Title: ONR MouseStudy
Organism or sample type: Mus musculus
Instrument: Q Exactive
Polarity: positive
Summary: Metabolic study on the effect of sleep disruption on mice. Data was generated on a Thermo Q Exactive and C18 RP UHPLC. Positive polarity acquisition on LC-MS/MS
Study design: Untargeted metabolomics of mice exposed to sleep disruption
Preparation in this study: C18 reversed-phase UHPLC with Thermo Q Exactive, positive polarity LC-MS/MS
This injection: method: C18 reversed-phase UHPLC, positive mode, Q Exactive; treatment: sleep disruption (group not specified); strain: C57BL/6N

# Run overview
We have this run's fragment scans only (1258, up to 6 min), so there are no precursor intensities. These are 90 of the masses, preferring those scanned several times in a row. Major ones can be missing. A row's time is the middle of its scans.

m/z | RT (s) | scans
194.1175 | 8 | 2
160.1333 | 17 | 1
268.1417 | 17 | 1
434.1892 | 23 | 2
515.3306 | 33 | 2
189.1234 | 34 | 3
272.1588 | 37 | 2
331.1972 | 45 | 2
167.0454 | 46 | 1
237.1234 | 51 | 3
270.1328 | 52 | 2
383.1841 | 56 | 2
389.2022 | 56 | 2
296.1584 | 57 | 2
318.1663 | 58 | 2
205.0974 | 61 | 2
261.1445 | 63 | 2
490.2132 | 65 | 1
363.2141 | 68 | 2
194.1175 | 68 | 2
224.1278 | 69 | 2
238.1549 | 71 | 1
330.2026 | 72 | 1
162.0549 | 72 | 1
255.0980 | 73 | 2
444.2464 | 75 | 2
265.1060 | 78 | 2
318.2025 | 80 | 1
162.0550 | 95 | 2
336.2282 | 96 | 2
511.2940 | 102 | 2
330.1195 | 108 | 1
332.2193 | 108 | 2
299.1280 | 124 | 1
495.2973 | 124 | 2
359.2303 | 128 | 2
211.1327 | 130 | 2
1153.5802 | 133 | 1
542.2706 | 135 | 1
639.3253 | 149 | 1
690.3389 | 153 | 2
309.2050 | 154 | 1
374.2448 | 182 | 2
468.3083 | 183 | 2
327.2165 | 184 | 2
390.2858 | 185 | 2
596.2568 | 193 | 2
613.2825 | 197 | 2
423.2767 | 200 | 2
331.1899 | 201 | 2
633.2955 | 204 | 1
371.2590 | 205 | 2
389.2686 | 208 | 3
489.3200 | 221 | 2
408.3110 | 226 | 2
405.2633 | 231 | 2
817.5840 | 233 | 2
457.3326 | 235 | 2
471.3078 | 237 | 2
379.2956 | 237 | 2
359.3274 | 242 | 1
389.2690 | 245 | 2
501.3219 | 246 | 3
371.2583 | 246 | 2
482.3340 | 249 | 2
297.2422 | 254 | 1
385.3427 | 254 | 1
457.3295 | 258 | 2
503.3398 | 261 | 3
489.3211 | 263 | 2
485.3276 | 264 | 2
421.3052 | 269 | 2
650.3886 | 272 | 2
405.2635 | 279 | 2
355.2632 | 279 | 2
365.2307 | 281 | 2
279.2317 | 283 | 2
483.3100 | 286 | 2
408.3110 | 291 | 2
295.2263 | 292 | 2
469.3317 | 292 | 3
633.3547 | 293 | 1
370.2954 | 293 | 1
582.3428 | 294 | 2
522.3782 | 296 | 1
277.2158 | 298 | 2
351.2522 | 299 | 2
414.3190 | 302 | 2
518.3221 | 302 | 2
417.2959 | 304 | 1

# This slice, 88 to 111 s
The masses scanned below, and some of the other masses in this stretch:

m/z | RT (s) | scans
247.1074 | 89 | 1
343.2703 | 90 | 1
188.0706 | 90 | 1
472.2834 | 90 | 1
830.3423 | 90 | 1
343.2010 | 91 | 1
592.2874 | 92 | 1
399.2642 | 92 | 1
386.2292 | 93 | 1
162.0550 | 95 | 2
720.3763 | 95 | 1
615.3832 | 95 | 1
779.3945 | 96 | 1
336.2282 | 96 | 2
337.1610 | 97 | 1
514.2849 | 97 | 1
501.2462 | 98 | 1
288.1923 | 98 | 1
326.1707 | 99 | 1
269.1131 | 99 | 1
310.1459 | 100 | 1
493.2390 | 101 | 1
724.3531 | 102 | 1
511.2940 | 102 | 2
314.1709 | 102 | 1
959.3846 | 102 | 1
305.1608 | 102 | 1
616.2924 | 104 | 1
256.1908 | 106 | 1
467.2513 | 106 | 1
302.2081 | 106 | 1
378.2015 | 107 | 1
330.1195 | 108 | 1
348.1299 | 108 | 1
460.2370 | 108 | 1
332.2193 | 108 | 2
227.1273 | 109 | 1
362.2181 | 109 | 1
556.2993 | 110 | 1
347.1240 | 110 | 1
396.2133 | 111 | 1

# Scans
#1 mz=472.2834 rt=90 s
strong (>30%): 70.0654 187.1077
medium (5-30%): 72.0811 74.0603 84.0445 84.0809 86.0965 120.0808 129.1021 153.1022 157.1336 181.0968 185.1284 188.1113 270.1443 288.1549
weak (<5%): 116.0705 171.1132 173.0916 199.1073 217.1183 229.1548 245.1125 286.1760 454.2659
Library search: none. Formula candidates: C23H42N3O5S+ 0.13. Small ions: 120.0808 C8H10N+, 86.0965 C5H12N+, 84.0809 C5H10N+, 84.0445 C4H6NO+, 74.0603 C3H8NO+, 72.0811 C4H10N+, 70.0654 C4H8N+.

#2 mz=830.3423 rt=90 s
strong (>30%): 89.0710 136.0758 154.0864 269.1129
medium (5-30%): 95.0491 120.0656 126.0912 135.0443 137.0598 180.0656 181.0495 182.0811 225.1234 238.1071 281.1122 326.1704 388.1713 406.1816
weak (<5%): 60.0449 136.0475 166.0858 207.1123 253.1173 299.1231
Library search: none. Formula: undetermined. Small ions: 120.0656 C4H10NO3+, 89.0710 C3H9N2O+.

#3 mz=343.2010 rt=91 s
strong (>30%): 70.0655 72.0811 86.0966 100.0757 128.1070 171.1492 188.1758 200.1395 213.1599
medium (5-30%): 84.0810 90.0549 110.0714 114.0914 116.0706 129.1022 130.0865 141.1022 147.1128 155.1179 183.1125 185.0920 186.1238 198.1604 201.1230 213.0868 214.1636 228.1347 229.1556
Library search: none. Formula candidates: C20H27N2O3+ 0.29. Small ions: 147.1128 C6H15N2O2+, 116.0706 C5H10NO2+, 90.0549 C3H8NO2+, 86.0966 C5H12N+, 84.0810 C5H10N+, 72.0811 C4H10N+, 70.0655 C4H8N+.

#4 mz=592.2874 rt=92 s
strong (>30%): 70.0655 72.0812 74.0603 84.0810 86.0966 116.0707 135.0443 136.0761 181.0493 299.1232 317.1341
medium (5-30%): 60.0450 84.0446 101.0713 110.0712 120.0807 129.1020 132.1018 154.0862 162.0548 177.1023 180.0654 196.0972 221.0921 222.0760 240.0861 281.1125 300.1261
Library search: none. Formula: undetermined. Small ions: 136.0761 C8H10NO+, 120.0807 C8H10N+, 116.0707 C5H10NO2+, 101.0713 C4H9N2O+, 86.0966 C5H12N+, 84.0810 C5H10N+, 84.0446 C4H6NO+, 74.0603 C3H8NO+, 72.0812 C4H10N+, 70.0655 C4H8N+, 60.0450 C2H6NO+.

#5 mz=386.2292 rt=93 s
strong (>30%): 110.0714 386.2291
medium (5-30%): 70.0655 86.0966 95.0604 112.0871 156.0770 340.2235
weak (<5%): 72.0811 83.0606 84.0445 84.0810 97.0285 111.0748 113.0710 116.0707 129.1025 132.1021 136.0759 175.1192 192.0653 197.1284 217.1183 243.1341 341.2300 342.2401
Ion formula probably C18H32N3O6+. (p = 0.89). Likely class: Carboxylic acids and derivatives.
Peaks: 70.0655 C4H8N+; 72.0811 C4H10N+; 83.0606 C4H7N2+; 84.0445 C4H6NO+; 84.0810 C5H10N+; 86.0966 C5H12N+; 95.0604 C5H7N2+; 110.0714 C5H8N3+; 112.0871 C5H10N3+; 113.0710 C5H9N2O+; 116.0707 C5H10NO2+; 156.0770 C6H10N3O2+; 192.0653 C10H10NO3+; 197.1284 C10H17N2O2+; 243.1341 C11H19N2O4+; 340.2235 C17H30N3O4+ (CH2O2 lost); 341.2300 C17H31N3O4+•; 342.2401 C17H32N3O4+ (CO2 lost); 386.2291 C18H32N3O6+ precursor

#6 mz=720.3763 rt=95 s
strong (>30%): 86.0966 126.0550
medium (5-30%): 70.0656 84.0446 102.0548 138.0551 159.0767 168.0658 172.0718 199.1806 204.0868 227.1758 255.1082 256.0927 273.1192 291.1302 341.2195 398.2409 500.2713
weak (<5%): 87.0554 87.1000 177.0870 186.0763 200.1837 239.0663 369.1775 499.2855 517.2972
Ion C30H54N7O13+, likely [M+H]+ of C30H53N7O13; structure open. (p = 0.93). Likely class: Polypeptides.
Peaks: 70.0656 C4H8N+; 84.0446 C4H6NO+; 86.0966 C5H12N+; 87.0554 C3H7N2O+; 102.0548 C4H8NO2+; 126.0550 C6H8NO2+; 138.0551 C7H8NO2+; 159.0767 C6H11N2O3+; 168.0658 C8H10NO3+; 172.0718 C6H10N3O3+; 186.0763 C8H12NO4+; 199.1806 C11H23N2O+; 204.0868 C8H14NO5+; 227.1758 C12H23N2O2+; 291.1302 C10H19N4O6+; 341.2195 C16H29N4O4+

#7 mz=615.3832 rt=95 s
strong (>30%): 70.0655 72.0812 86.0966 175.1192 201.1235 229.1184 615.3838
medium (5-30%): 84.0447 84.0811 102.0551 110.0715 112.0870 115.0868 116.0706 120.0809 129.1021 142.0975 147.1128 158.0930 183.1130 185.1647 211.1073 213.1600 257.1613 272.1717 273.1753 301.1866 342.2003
Ion C27H51N8O8+, likely [M+H]+ of C27H50N8O8; structure open. (p = 0.99). Likely class: Polypeptides.
Candidates for C27H50N8O8 [M+H]+, with the chance of each: 0.11 CC(C)CC(NC(=O)C(NC(=O)C(N)CCC(=O)O)C(C)C)C(=O)NC(C(=O)NC(CCCNC(=N)N)C(=O)O)C(C)C (in silico); 0.89 something else
Peaks: 70.0655 C4H8N+; 72.0812 C4H10N+; 84.0447 C4H6NO+; 84.0811 C5H10N+; 86.0966 C5H12N+; 102.0551 C4H8NO2+; 110.0715 C5H8N3+; 112.0870 C5H10N3+; 115.0868 C5H11N2O+; 116.0706 C5H10NO2+; 120.0809 C8H10N+; 129.1021 C6H13N2O+; 142.0975 C6H12N3O+; 147.1128 C6H15N2O2+; 158.0930 C6H12N3O2+; 175.1192 C6H15N4O2+; 183.1130 C9H15N2O2+; 185.1647 C10H21N2O+; 201.1235 C9H17N2O3+; 211.1073 C10H15N2O3+; 213.1600 C11H21N2O2+; 257.1613 C11H21N4O3+; 272.1717 C11H22N5O3+; 301.1866 C13H25N4O4+; 615.3838 C27H51N8O8+ precursor

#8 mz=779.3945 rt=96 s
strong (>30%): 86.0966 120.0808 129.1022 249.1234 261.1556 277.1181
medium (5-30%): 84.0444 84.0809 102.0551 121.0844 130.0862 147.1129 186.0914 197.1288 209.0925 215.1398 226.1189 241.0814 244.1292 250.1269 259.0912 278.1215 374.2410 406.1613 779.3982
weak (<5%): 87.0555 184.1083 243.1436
Ion C35H55N8O12+, likely [M+H]+ of C35H54N8O12; structure open. (p = 0.97). Likely class: Carboxylic acids and derivatives.
Peaks: 84.0444 C4H6NO+; 84.0809 C5H10N+; 86.0966 C5H12N+; 87.0555 C3H7N2O+; 102.0551 C4H8NO2+; 120.0808 C8H10N+; 129.1022 C6H13N2O+; 130.0862 C6H12NO2+; 147.1129 C6H15N2O2+; 184.1083 C8H14N3O2+; 186.0914 C12H12NO+; 197.1288 C10H17N2O2+; 209.0925 C10H13N2O3+; 215.1398 C10H19N2O3+; 226.1189 C10H16N3O3+; 241.0814 C10H13N2O5+; 249.1234 C13H17N2O3+; 374.2410 C16H32N5O5+; 779.3982 C35H55N8O12+ precursor

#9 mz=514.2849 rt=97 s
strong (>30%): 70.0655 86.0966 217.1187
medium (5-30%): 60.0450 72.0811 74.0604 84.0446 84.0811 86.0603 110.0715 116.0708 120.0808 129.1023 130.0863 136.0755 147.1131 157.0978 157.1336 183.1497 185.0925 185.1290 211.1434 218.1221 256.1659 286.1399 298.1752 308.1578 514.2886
Ion C23H40N5O8+, likely [M+H]+ of C23H39N5O8; structure open. (p = 0.90).
Candidates for C23H39N5O8 [M+H]+, with the chance of each: 0.06 CC(C)CC(N)C(=O)N1CCCC1C(=O)NC(CO)C(=O)N1CCCC1C(=O)NC(C(=O)O)C(C)O (in silico); 0.05 CCC(C)C(N)C(=O)N1CCCC1C(=O)NC(CO)C(=O)N1CCCC1C(=O)NC(C(=O)O)C(C)O (in silico); 0.89 something else
Peaks: 60.0450 C2H6NO+; 70.0655 C4H8N+; 72.0811 C4H10N+; 74.0604 C3H8NO+; 84.0446 C4H6NO+; 84.0811 C5H10N+; 86.0603 C4H8NO+; 86.0966 C5H12N+; 110.0715 C5H8N3+; 116.0708 C5H10NO2+; 120.0808 C8H10N+; 129.1023 C6H13N2O+; 130.0863 C6H12NO2+; 136.0755 C8H10NO+; 147.1131 C6H15N2O2+; 157.0978 C7H13N2O2+; 157.1336 C8H17N2O+; 183.1497 C10H19N2O+; 185.0925 C8H13N2O3+; 185.1290 C9H17N2O2+; 211.1434 C11H19N2O2+; 217.1187 C9H17N2O4+; 256.1659 C12H22N3O3+; 286.1399 C12H20N3O5+; 298.1752 C14H24N3O4+; 308.1578 C10H22N5O6+; 514.2886 C23H40N5O8+ precursor

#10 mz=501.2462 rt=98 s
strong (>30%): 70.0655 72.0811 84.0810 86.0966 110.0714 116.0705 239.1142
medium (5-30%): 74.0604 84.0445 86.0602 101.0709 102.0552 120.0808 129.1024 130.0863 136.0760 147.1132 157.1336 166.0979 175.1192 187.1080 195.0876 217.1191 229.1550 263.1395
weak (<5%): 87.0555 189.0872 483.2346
Ion C24H33N6O6+, likely [M+H]+ of C24H32N6O6; structure open. (p = 0.94). Likely class: Polypeptides.
Candidates for C24H32N6O6 [M+H]+, with the chance of each: 0.21 CC(O)C(NC(=O)C(N)Cc1cnc[nH]1)C(=O)N1CCCC1C(=O)NC(Cc1ccccc1)C(=O)O (in silico); 0.79 something else
Peaks: 70.0655 C4H8N+; 72.0811 C4H10N+; 74.0604 C3H8NO+; 84.0445 C4H6NO+; 84.0810 C5H10N+; 86.0602 C4H8NO+; 86.0966 C5H12N+; 87.0555 C3H7N2O+; 101.0709 C4H9N2O+; 102.0552 C4H8NO2+; 110.0714 C5H8N3+; 116.0705 C5H10NO2+; 120.0808 C8H10N+; 129.1024 C6H13N2O+; 130.0863 C6H12NO2+; 136.0760 C8H10NO+; 147.1132 C6H15N2O2+; 157.1336 C8H17N2O+; 166.0979 C8H12N3O+; 175.1192 C6H15N4O2+; 187.1080 C8H15N2O3+; 189.0872 C7H13N2O4+; 229.1550 C11H21N2O3+; 239.1142 C10H15N4O3+; 263.1395 C14H19N2O3+; 483.2346 C24H31N6O5+ (H2O lost)

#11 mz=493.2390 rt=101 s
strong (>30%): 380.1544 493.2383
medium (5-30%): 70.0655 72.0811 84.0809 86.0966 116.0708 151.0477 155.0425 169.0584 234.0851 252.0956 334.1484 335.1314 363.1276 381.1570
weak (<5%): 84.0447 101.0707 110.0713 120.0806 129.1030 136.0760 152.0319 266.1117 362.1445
Ion C20H34N6NaO7+, likely [M+Na]+ of C20H34N6O7; structure open. (p = 0.93).
Candidates for C20H34N6O7 [M+Na]+, with the chance of each: 0.10 CCC(C)C(NC(=O)C(CCC(N)=O)NC(=O)C1CCCN1C(=O)C(N)CC(N)=O)C(=O)O (in silico); 0.90 something else
Peaks: 70.0655 C4H8N+; 72.0811 C4H10N+; 84.0447 C4H6NO+; 84.0809 C5H10N+; 86.0966 C5H12N+; 110.0713 C5H8N3+; 116.0708 C5H10NO2+; 120.0806 C8H10N+; 136.0760 C8H10NO+; 151.0477 C5H8N2NaO2+; 155.0425 C4H8N2NaO3+; 169.0584 C5H10N2NaO3+; 234.0851 C9H13N3NaO3+; 334.1484 C13H21N5NaO4+; 362.1445 C14H21N5NaO5+; 363.1276 C14H20N4NaO6+; 493.2383 C20H34N6NaO7+ precursor

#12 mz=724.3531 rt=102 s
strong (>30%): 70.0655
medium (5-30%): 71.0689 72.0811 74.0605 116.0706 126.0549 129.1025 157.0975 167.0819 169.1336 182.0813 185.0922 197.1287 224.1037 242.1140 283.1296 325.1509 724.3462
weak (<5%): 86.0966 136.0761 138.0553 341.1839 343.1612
Composition C32H50N7O12+; not identified further. (p = 0.95). Likely class: Polypeptides.
Peaks: 70.0655 C4H8N+; 72.0811 C4H10N+; 74.0605 C3H8NO+; 86.0966 C5H12N+; 116.0706 C5H10NO2+; 126.0549 C6H8NO2+; 129.1025 C6H13N2O+; 136.0761 C8H10NO+; 138.0553 C7H8NO2+; 157.0975 C7H13N2O2+; 167.0819 C8H11N2O2+; 169.1336 C9H17N2O+; 182.0813 C9H12NO3+; 185.0922 C8H13N2O3+; 197.1287 C10H17N2O2+; 224.1037 C10H14N3O3+; 724.3462 C32H50N7O12+ precursor

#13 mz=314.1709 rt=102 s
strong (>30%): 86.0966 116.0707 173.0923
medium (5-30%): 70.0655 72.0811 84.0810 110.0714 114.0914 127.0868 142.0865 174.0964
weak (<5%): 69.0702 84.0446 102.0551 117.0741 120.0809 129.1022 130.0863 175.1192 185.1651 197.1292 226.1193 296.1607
Ion C14H24N3O5+, likely [M+H]+ of C14H23N3O5; structure open. (p = 0.97). Likely class: Polypeptides.
Candidates for C14H23N3O5 [M+H]+, with the chance of each: 0.17 CC(=O)NC(C(=O)NCC(=O)N1CCCC1C(=O)O)C(C)C (in silico); 0.83 something else
Peaks: 70.0655 C4H8N+; 72.0811 C4H10N+; 84.0810 C5H10N+; 86.0966 C5H12N+; 110.0714 C5H8N3+; 114.0914 C6H12NO+; 116.0707 C5H10NO2+; 120.0809 C8H10N+; 127.0868 C6H11N2O+; 142.0865 C7H12NO2+; 173.0923 C7H13N2O3+; 185.1651 C10H21N2O+

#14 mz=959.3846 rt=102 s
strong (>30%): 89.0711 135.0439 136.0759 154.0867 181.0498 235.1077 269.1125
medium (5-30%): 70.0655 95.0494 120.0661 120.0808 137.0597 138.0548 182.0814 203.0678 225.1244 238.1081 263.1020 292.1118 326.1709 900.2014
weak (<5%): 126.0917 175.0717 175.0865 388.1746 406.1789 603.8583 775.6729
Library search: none. Formula: undetermined. Small ions: 154.0867 C8H12NO2+, 120.0808 C8H10N+, 120.0661 C4H10NO3+, 95.0494 C6H7O+, 89.0711 C3H9N2O+, 70.0655 C4H8N+.

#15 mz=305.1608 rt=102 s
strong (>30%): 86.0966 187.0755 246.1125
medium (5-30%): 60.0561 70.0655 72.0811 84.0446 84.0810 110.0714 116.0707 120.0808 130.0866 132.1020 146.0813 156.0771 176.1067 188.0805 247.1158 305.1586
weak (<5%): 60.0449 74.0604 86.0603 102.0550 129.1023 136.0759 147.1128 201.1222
Composition C15H21N4O3+; not identified further. This ion alone may not settle the call. (p = 0.92).
Peaks: 70.0655 C4H8N+; 72.0811 C4H10N+; 84.0446 C4H6NO+; 84.0810 C5H10N+; 86.0603 C4H8NO+; 86.0966 C5H12N+; 110.0714 C5H8N3+; 116.0707 C5H10NO2+; 120.0808 C8H10N+; 129.1023 C6H13N2O+; 130.0866 C6H12NO2+; 132.1020 C6H14NO2+; 146.0813 C6H12NO3+; 156.0771 C6H10N3O2+; 176.1067 C11H14NO+; 187.0755 C12H11O2+; 246.1125 C14H16NO3+ (CH5N3 lost); 305.1586 C15H21N4O3+ precursor

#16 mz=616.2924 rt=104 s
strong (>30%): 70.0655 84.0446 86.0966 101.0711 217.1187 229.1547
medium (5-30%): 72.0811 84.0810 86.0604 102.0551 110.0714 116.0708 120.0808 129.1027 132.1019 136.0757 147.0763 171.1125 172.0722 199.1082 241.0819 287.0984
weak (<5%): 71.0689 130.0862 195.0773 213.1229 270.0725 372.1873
Ion C25H42N7O11+, likely [M+H]+ of C25H41N7O11; structure open. (p = 0.92). Likely class: Peptidomimetics.
Peaks: 70.0655 C4H8N+; 72.0811 C4H10N+; 84.0446 C4H6NO+; 84.0810 C5H10N+; 86.0604 C4H8NO+; 86.0966 C5H12N+; 101.0711 C4H9N2O+; 102.0551 C4H8NO2+; 110.0714 C5H8N3+; 116.0708 C5H10NO2+; 120.0808 C8H10N+; 129.1027 C6H13N2O+; 130.0862 C6H12NO2+; 132.1019 C6H14NO2+; 136.0757 C8H10NO+; 147.0763 C5H11N2O3+; 171.1125 C8H15N2O2+; 172.0722 C6H10N3O3+; 195.0773 C9H11N2O3+; 199.1082 C9H15N2O3+; 229.1547 C11H21N2O3+

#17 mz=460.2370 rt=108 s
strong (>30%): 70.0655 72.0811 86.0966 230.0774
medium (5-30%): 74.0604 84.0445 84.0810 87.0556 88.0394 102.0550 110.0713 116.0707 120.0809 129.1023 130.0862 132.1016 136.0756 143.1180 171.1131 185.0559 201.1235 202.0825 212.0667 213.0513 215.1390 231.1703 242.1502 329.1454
Ion C19H34N5O8+, likely [M+H]+ of C19H33N5O8; structure open. (p = 0.97). Likely class: Polypeptides.
Peaks: 70.0655 C4H8N+; 72.0811 C4H10N+; 74.0604 C3H8NO+; 84.0445 C4H6NO+; 84.0810 C5H10N+; 86.0966 C5H12N+; 87.0556 C3H7N2O+; 88.0394 C3H6NO2+; 102.0550 C4H8NO2+; 110.0713 C5H8N3+; 116.0707 C5H10NO2+; 120.0809 C8H10N+; 129.1023 C6H13N2O+; 130.0862 C6H12NO2+; 132.1016 C6H14NO2+; 136.0756 C8H10NO+; 143.1180 C7H15N2O+; 171.1131 C8H15N2O2+; 185.0559 C7H9N2O4+; 201.1235 C9H17N2O3+; 202.0825 C7H12N3O4+; 212.0667 C8H10N3O4+; 213.0513 C8H9N2O5+; 215.1390 C10H19N2O3+; 230.0774 C8H12N3O5+; 231.1703 C11H23N2O3+; 242.1502 C11H20N3O3+; 329.1454 C13H21N4O6+

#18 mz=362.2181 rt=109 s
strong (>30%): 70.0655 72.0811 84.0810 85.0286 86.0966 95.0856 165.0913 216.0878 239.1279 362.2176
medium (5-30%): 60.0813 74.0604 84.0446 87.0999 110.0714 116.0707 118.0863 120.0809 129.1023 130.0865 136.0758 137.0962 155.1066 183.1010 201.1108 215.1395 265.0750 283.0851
Likely the lipid CAR 10:1;O3 (C17H31NO7, [M+H]+). (p = 0.85).
Peaks: 60.0813 C3H10N+; 70.0655 C4H8N+; 72.0811 C4H10N+; 74.0604 C3H8NO+; 84.0446 C4H6NO+; 84.0810 C5H10N+; 85.0286 C4H5O2+; 86.0966 C5H12N+; 95.0856 C7H11+; 116.0707 C5H10NO2+; 118.0863 C5H12NO2+; 120.0809 C8H10N+; 130.0865 C6H12NO2+; 136.0758 C8H10NO+; 137.0962 C9H13O+; 155.1066 C9H15O2+; 165.0913 C10H13O2+; 183.1010 C10H15O3+; 216.0878 C9H14NO5+; 362.2176 C17H32NO7+ precursor

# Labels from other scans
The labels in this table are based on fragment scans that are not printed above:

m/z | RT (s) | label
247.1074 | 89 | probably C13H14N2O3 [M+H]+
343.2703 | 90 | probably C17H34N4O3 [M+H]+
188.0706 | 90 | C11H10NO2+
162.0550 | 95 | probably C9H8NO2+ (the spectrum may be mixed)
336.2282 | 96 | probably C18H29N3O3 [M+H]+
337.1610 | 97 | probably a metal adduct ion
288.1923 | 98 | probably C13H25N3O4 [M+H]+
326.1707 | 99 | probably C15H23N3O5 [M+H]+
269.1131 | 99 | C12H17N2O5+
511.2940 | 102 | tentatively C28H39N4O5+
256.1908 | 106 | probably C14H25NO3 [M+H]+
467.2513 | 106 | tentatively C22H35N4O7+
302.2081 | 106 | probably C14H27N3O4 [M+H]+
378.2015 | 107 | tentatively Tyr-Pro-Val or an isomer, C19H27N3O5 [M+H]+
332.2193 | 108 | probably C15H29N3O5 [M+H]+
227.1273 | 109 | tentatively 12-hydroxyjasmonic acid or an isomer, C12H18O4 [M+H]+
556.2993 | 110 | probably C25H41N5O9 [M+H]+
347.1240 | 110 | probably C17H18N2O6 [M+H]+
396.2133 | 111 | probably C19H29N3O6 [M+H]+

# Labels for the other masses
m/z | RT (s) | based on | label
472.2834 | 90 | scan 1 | unassigned
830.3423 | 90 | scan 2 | unassigned
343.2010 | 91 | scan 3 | unassigned
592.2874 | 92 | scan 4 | unassigned
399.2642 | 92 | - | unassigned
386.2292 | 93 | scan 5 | tentatively C18H32N3O6+
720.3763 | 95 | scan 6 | probably C30H53N7O13 [M+H]+
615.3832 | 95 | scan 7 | probably C27H50N8O8 [M+H]+
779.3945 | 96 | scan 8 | probably C35H54N8O12 [M+H]+
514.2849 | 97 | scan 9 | probably C23H39N5O8 [M+H]+
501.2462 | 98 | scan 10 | probably C24H32N6O6 [M+H]+
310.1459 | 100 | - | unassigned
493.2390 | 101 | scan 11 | probably C20H34N6O7 [M+Na]+
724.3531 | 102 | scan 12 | C32H50N7O12+
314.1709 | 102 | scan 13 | probably C14H23N3O5 [M+H]+
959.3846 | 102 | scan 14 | unassigned
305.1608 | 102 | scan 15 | probably C15H21N4O3+
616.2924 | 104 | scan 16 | probably C25H41N7O11 [M+H]+
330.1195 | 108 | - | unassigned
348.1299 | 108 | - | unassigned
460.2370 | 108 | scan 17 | probably C19H33N5O8 [M+H]+
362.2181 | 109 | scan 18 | likely CAR 10:1;O3, C17H31NO7 [M+H]+